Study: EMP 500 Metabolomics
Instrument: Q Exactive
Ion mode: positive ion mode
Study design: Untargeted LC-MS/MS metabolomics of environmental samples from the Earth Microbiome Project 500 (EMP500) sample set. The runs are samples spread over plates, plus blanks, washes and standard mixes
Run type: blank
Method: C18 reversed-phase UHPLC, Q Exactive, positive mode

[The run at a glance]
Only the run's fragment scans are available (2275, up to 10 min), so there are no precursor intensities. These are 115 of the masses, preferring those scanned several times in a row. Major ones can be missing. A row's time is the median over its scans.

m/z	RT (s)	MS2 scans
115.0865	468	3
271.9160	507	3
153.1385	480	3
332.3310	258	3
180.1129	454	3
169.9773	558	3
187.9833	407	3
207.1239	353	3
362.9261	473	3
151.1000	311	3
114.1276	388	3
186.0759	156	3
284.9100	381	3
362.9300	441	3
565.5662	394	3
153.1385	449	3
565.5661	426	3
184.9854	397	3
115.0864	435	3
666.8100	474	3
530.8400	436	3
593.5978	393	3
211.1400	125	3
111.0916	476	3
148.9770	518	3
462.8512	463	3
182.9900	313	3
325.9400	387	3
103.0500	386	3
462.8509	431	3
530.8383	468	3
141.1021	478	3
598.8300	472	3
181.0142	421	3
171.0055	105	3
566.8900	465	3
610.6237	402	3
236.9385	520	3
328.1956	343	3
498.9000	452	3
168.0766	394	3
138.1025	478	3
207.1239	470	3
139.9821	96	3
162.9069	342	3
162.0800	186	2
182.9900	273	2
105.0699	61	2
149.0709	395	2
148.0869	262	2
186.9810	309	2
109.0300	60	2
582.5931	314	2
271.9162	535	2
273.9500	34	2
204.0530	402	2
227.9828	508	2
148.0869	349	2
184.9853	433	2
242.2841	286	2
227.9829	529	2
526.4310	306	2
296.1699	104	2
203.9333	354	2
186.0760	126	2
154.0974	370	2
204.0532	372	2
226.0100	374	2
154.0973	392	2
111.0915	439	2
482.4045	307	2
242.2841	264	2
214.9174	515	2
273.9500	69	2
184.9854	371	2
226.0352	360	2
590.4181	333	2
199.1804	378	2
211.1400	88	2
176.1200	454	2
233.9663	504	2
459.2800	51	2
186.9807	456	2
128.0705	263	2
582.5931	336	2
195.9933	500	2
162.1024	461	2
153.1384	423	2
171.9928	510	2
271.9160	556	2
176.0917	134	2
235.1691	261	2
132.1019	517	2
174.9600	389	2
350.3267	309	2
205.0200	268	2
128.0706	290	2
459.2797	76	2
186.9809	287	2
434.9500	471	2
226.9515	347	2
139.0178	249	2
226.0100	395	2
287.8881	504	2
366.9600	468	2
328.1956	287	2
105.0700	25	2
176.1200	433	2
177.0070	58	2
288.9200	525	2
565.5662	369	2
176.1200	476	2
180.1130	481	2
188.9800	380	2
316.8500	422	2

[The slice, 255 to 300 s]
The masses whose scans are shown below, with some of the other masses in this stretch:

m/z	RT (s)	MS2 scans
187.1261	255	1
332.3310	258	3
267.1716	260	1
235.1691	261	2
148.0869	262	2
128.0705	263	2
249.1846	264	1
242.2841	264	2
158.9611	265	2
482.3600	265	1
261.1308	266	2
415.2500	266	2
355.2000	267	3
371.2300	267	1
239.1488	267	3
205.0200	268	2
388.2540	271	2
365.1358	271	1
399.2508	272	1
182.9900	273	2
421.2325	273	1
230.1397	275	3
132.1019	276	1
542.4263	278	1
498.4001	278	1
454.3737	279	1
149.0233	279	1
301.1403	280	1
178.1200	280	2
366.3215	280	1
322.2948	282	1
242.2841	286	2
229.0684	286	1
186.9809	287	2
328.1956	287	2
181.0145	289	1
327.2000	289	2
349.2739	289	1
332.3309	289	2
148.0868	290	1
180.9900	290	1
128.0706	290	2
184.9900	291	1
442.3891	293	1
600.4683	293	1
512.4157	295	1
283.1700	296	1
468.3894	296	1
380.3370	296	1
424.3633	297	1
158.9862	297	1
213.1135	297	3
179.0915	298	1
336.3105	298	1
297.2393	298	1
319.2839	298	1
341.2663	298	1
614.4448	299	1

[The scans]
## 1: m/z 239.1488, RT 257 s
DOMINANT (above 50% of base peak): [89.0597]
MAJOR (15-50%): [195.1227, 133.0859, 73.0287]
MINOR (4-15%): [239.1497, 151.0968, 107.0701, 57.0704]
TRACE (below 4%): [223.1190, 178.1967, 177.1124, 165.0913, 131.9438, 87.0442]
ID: [M+H]+ of C10H22O6, probably pentaethylene glycol, OCCOCCOCCOCCOCCO.
Structure candidates for C10H22O6 [M+H]+, most likely first: pentaethylene glycol, OCCOCCOCCOCCOCCO, p=0.88 | none of these, p=0.12
Annotated peaks: m/z 57.0704 C4H9+ (C6H14O6 lost) | m/z 73.0287 C3H5O2+ | m/z 89.0597 C4H9O2+ (C6H14O4 lost) | m/z 107.0701 C4H11O3+ (C6H12O3 lost) | m/z 133.0859 C6H13O3+ (C4H10O3 lost) | m/z 151.0968 C6H15O4+ (C4H8O2 lost) | m/z 195.1227 C8H19O5+ (C2H4O lost) | m/z 239.1497 precursor

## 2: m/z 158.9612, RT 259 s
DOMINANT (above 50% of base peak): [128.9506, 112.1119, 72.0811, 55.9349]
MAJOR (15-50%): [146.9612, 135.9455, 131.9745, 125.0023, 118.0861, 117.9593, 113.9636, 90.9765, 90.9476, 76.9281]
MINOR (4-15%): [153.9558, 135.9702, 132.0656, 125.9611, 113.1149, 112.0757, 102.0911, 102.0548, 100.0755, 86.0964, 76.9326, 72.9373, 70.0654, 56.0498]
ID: Likely inorganic or metal-containing ion.

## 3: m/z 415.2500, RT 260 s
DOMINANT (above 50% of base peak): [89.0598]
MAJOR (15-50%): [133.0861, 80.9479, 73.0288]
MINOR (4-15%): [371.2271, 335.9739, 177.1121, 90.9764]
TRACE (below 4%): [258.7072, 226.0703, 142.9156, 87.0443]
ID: By mass alone: 133.0861 C6H13O3+, 89.0598 C4H9O2+, 73.0288 C3H5O2+. Often a marker: 133.0861 (polyethylene glycol unit), 89.0598 (polyethylene glycol unit); isomers are possible. Candidate ion formulas, none certain: C22H39O5S+ 0.18. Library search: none.

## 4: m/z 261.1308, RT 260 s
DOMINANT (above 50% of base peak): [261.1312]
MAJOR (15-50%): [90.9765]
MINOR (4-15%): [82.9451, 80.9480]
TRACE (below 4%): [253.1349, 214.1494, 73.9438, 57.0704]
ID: Ion formula C10H22NaO6+; adduct and structure open. Another ion of the same compound would help confirm this.

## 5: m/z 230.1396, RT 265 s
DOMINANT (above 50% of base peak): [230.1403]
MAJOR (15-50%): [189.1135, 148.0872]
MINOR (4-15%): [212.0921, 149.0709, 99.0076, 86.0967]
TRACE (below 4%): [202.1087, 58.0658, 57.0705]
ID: Tentative composition C12H16N5+.
Annotated peaks: m/z 57.0705 C4H9+ (C8H7N5 lost) | m/z 58.0658 C3H8N+ (C9H8N4 lost) | m/z 86.0967 C5H12N+ (C7H4N4 lost) | m/z 148.0872 C8H10N3+ (C4H6N2 lost) | m/z 189.1135 C10H13N4+ (C2H3N lost) | m/z 202.1087 C10H12N5+ (C2H4 lost) | m/z 230.1403 precursor

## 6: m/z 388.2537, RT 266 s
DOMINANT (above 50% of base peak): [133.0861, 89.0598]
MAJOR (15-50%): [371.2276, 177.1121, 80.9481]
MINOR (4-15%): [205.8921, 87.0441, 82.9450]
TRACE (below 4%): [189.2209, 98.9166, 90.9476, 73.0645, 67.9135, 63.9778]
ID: [M+NH4]+ of C16H34O9, probably Octaethylene glycol, OCCOCCOCCOCCOCCOCCOCCOCCO. Likely class: Organooxygen compounds.
Structure candidates for C16H34O9 [M+NH4]+, most likely first: Octaethylene glycol, OCCOCCOCCOCCOCCOCCOCCOCCO, p=0.88 | none of these, p=0.12
Annotated peaks: m/z 87.0441 C4H7O2+ | m/z 89.0598 C4H9O2+ | m/z 133.0861 C6H13O3+ | m/z 177.1121 C8H17O4+ | m/z 371.2276 C16H35O9+ (NH3 lost)

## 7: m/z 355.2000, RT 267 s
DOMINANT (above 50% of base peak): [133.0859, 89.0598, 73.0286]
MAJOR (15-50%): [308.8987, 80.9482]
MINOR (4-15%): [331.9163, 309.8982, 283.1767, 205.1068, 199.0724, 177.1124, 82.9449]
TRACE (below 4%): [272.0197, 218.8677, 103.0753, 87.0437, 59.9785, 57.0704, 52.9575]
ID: By mass alone: 133.0859 C6H13O3+, 89.0598 C4H9O2+, 73.0286 C3H5O2+. Often a marker: 133.0859 (polyethylene glycol unit), 89.0598 (polyethylene glycol unit); isomers are possible. No formula scored well. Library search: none.

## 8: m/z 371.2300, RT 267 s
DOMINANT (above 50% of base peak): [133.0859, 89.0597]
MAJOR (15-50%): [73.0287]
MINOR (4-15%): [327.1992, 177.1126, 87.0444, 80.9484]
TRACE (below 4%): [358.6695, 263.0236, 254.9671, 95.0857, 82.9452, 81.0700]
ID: By mass alone: 133.0859 C6H13O3+, 89.0597 C4H9O2+, 87.0444 C4H7O2+, 73.0287 C3H5O2+. Often a marker: 133.0859 (polyethylene glycol unit), 89.0597 (polyethylene glycol unit); isomers are possible. No formula scored well. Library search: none.

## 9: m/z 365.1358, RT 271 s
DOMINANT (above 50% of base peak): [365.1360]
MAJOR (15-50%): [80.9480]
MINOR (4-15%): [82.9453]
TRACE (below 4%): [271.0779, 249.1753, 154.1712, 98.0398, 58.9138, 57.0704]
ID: Tentative composition C20H22NaO5+. This scan alone may not settle the call.

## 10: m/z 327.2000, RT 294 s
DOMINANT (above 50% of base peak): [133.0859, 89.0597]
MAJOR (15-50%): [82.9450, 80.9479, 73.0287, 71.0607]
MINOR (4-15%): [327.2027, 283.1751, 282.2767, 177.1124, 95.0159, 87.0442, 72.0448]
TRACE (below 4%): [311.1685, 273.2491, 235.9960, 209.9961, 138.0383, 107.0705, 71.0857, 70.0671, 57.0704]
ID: [M+H]+ of C14H30O8, probably heptaethylene glycol, OCCOCCOCCOCCOCCOCCOCCO. Likely class: Organooxygen compounds.
Structure candidates for C14H30O8 [M+H]+, most likely first: heptaethylene glycol, OCCOCCOCCOCCOCCOCCOCCO, p=0.70 | none of these, p=0.30
Annotated peaks: m/z 73.0287 C3H5O2+ | m/z 87.0442 C4H7O2+ | m/z 89.0597 C4H9O2+ | m/z 133.0859 C6H13O3+ (C8H18O5 lost) | m/z 177.1124 C8H17O4+ (C6H14O4 lost) | m/z 283.1751 C12H27O7+ (C2H4O lost) | m/z 327.2027 precursor

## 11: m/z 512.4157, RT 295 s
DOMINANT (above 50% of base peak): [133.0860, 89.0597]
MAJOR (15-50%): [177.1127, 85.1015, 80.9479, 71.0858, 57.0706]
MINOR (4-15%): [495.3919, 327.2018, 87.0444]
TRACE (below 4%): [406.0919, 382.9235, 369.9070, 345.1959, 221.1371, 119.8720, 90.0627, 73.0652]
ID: [M+NH4]+ of C26H54O8; probably Dodecylheptaglycol, CCCCCCCCCCCCOCCOCCOCCOCCOCCOCCOCCO or a near isomer.
Annotated peaks: m/z 57.0706 C4H9+ | m/z 71.0858 C5H11+ | m/z 85.1015 C6H13+ | m/z 87.0444 C4H7O2+ | m/z 89.0597 C4H9O2+ | m/z 133.0860 C6H13O3+ | m/z 177.1127 C8H17O4+ | m/z 327.2018 C14H31O8+ (C12H27N lost)

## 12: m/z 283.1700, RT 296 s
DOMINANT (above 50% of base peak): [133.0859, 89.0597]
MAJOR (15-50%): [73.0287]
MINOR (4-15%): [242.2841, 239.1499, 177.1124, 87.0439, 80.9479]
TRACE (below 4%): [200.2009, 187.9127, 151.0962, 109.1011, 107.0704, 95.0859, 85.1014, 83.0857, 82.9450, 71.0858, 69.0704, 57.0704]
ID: By mass alone: 133.0859 C6H13O3+, 89.0597 C4H9O2+, 87.0439 C4H7O2+, 73.0287 C3H5O2+. Often a marker: 133.0859 (polyethylene glycol unit), 89.0597 (polyethylene glycol unit); isomers are possible. No formula scored well. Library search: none.

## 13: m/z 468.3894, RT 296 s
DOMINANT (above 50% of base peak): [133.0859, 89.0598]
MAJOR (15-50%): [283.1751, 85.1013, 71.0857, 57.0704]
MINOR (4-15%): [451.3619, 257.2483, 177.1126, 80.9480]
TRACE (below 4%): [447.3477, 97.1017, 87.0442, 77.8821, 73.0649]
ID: [M+NH4]+ of C24H50O7; a weak lead is Hexaethylene glycol monododecyl ether, CCCCCCCCCCCCOCCOCCOCCOCCOCCOCCO or something close to it.
Annotated peaks: m/z 57.0704 C4H9+ | m/z 71.0857 C5H11+ | m/z 85.1013 C6H13+ | m/z 257.2483 C16H33O2+ | m/z 283.1751 C12H27O7+ (C12H27N lost) | m/z 451.3619 C24H51O7+ (NH3 lost)

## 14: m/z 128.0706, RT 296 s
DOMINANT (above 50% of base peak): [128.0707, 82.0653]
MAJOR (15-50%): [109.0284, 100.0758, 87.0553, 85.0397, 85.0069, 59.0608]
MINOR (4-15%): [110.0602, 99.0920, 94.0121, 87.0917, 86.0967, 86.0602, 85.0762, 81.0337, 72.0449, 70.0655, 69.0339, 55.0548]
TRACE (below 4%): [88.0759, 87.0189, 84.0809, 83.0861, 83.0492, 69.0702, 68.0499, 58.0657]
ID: Ion formula C6H10NO2+; adduct and structure open.

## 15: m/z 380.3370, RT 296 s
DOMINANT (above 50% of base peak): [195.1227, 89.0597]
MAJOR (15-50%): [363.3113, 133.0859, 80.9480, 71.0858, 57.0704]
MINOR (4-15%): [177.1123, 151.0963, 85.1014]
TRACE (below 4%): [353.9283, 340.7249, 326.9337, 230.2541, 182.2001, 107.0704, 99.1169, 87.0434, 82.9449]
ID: [M+NH4]+ of C20H42O5; probably 3,6,9,12-Tetraoxatetracosan-1-ol, CCCCCCCCCCCCOCCOCCOCCOCCO or a near isomer. Likely class: Organooxygen compounds.
Annotated peaks: m/z 57.0704 C4H9+ | m/z 71.0858 C5H11+ | m/z 85.1014 C6H13+ | m/z 151.0963 C6H15O4+ | m/z 195.1227 C8H19O5+ (C12H27N lost) | m/z 363.3113 C20H43O5+ (NH3 lost)

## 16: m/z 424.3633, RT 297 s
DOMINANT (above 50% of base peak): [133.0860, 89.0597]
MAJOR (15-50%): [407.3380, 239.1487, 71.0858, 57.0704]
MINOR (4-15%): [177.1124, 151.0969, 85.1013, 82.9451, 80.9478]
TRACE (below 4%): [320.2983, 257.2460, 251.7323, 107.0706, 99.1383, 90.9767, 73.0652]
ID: [M+NH4]+ of C22H46O6; a weak lead is Laureth-5, CCCCCCCCCCCCOCCOCCOCCOCCOCCO or something close to it. Likely class: Organooxygen compounds.
Annotated peaks: m/z 57.0704 C4H9+ | m/z 71.0858 C5H11+ | m/z 85.1013 C6H13+ | m/z 151.0969 C6H15O4+ | m/z 239.1487 C10H23O6+ (C12H27N lost) | m/z 407.3380 C22H47O6+ (NH3 lost)

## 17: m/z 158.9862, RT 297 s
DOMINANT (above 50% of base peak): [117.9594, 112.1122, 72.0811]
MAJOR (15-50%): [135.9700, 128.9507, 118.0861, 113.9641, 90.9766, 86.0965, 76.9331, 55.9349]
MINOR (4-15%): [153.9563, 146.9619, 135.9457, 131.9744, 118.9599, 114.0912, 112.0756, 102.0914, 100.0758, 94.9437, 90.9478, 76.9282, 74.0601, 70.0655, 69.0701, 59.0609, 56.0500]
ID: Likely inorganic or metal-containing ion. This scan alone may not settle the call.

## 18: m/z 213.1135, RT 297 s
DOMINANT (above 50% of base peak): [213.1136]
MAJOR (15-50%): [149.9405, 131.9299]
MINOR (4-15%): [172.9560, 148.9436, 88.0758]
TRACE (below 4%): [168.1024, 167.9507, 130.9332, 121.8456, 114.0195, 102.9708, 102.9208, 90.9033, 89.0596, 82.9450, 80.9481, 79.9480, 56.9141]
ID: Likely inorganic or metal-containing ion. This scan alone may not settle the call.

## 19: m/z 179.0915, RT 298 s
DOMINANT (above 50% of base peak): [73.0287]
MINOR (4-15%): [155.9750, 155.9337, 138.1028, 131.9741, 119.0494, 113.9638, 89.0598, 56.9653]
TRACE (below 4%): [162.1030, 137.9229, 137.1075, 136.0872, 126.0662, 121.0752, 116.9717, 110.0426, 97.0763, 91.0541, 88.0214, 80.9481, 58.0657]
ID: Tentative composition C7H15O5+.
Structure candidates for C7H14O5 [M+H]+, most likely first: 2-[2-(2-hydroxyethoxy)ethoxy]ethyl formate, O=COCCOCCOCCO, p=0.40 | none of these, p=0.60
Annotated peaks: m/z 73.0287 C3H5O2+ (C4H10O3 lost) | m/z 89.0598 C4H9O2+ (C3H6O3 lost)

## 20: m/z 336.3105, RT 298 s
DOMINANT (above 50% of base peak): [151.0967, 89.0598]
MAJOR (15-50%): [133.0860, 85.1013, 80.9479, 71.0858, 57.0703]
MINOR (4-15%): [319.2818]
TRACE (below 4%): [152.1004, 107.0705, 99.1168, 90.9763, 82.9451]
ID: [M+NH4]+ of C18H38O4; a weak lead is Triethylene Glycol Monododecyl Ether, CCCCCCCCCCCCOCCOCCOCCO or something close to it. Likely class: Organooxygen compounds.
Annotated peaks: m/z 57.0703 C4H9+ | m/z 71.0858 C5H11+ | m/z 85.1013 C6H13+ | m/z 151.0967 C6H15O4+ (C12H27N lost)

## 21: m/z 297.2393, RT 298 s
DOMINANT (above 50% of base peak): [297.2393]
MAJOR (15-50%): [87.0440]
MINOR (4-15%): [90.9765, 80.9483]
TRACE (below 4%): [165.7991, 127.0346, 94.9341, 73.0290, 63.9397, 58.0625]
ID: [M+Na]+ of C16H34O3; probably 2-(2-dodecoxyethoxy)ethanol, CCCCCCCCCCCCOCCOCCO or a near isomer. Likely class: Organooxygen compounds. Another ion of the same compound would help confirm this.
Annotated peaks: m/z 73.0290 C3H5O2+ | m/z 87.0440 C4H7O2+ | m/z 297.2393 precursor

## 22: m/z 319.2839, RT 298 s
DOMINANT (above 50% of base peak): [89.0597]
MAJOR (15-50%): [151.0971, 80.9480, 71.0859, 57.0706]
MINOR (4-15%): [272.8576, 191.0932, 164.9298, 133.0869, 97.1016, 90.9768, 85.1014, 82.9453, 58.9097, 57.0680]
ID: Comes out with scan 20, and the two masses fit one molecule, C18H38O4, as [M+NH4]+ there and [M+H]+ here. [M+H]+ of C18H38O4; probably Triethylene Glycol Monododecyl Ether, CCCCCCCCCCCCOCCOCCOCCO or a near isomer.
Annotated peaks: m/z 57.0706 C4H9+ | m/z 71.0859 C5H11+ | m/z 85.1014 C6H13+ | m/z 97.1016 C7H13+ | m/z 151.0971 C6H15O4+ (C12H24 lost)

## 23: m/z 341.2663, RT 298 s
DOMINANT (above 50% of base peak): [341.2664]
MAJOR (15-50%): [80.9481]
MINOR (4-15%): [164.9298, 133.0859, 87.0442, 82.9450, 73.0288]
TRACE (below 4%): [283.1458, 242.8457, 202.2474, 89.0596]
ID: Comes out with scan 22, and together they fit one molecule, C18H38O4, as [M+H]+ there and [M+Na]+ here. The ion is then C18H38NaO4+.

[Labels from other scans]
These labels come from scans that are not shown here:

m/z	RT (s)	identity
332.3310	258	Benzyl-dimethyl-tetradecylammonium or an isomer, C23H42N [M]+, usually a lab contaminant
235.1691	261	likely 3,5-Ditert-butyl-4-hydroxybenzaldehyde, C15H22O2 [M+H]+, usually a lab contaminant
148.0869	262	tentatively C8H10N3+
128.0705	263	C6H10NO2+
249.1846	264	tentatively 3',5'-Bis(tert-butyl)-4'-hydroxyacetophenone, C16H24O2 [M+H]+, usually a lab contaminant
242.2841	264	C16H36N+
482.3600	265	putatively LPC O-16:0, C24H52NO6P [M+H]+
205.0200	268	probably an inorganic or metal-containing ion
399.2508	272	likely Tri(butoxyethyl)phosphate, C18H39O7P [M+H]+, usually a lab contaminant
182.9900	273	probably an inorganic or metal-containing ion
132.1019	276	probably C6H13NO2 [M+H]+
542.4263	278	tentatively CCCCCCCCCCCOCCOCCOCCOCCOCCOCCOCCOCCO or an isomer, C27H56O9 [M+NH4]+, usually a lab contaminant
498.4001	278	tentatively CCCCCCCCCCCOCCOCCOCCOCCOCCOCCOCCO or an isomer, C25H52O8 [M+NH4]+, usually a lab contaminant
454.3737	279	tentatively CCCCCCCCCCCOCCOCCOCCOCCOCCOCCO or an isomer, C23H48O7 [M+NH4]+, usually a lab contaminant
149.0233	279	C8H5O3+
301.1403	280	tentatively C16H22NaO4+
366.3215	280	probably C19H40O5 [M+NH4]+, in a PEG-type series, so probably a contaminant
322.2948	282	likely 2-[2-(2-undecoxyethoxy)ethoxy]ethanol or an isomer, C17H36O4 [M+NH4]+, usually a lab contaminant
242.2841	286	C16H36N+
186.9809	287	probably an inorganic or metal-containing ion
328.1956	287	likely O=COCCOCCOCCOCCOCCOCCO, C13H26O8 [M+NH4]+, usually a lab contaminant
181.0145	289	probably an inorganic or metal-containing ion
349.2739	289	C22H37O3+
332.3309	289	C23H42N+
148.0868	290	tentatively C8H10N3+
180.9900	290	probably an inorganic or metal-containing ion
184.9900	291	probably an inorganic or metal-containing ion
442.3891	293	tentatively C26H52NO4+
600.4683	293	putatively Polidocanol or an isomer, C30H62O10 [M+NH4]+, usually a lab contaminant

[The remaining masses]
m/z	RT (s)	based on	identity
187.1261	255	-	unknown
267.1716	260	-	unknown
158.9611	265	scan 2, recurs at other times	probably an inorganic or metal-containing ion (perhaps background, or a peak's tail)
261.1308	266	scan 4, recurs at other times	probably C10H22NaO6+ (perhaps background, or a peak's tail)
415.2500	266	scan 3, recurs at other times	unknown (perhaps background, or a peak's tail)
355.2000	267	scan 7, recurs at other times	unknown (perhaps background, or a peak's tail)
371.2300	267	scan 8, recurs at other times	unknown (perhaps background, or a peak's tail)
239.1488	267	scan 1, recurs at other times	likely pentaethylene glycol, C10H22O6 [M+H]+, usually a lab contaminant (perhaps background, or a peak's tail)
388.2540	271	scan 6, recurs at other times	likely Octaethylene glycol, C16H34O9 [M+NH4]+, usually a lab contaminant (perhaps background, or a peak's tail)
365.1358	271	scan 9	tentatively C20H22NaO5+
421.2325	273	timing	probably [M+Na]+ of the molecule that gives 399.2508 (likely Tri(butoxyethyl)phosphate), usually a lab contaminant
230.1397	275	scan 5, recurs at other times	tentatively C12H16N5+ (perhaps background, or a peak's tail)
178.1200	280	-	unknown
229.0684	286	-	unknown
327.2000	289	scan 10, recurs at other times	likely heptaethylene glycol, C14H30O8 [M+H]+, usually a lab contaminant (perhaps background, or a peak's tail)
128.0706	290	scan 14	probably C6H10NO2+
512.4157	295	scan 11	likely Dodecylheptaglycol or an isomer, C26H54O8 [M+NH4]+, usually a lab contaminant
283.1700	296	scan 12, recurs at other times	unknown (perhaps background, or a peak's tail)
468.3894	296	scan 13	tentatively Hexaethylene glycol monododecyl ether or an isomer, C24H50O7 [M+NH4]+, usually a lab contaminant
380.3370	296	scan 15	likely 3,6,9,12-Tetraoxatetracosan-1-ol or an isomer, C20H42O5 [M+NH4]+, usually a lab contaminant
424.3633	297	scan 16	tentatively Laureth-5 or an isomer, C22H46O6 [M+NH4]+, usually a lab contaminant
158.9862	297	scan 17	probably an inorganic or metal-containing ion
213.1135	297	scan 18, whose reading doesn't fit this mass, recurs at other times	unknown (perhaps background, or a peak's tail)
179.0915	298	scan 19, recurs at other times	tentatively C7H15O5+ (perhaps background, or a peak's tail)
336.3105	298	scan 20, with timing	probably [M+NH4]+ of the molecule that gives 319.2839 (likely Triethylene Glycol Monododecyl Ether or an isomer), usually a lab contaminant
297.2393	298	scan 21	likely 2-(2-dodecoxyethoxy)ethanol or an isomer, C16H34O3 [M+Na]+, usually a lab contaminant
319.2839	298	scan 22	likely Triethylene Glycol Monododecyl Ether or an isomer, C18H38O4 [M+H]+, usually a lab contaminant
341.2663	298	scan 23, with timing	probably [M+Na]+ of the molecule that gives 319.2839 (likely Triethylene Glycol Monododecyl Ether or an isomer), usually a lab contaminant
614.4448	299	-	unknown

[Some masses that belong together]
- At 272 s, 2 masses probably come from one molecule, likely Tri(butoxyethyl)phosphate (C18H39O7P), usually a lab contaminant: 399.2508 [M+H]+ and 421.2325 [M+Na]+.
- At 298 s, 3 masses probably come from one molecule, likely Triethylene Glycol Monododecyl Ether or an isomer (C18H38O4), usually a lab contaminant: 319.2839 [M+H]+, 341.2663 [M+Na]+ and 336.3105 [M+NH4]+.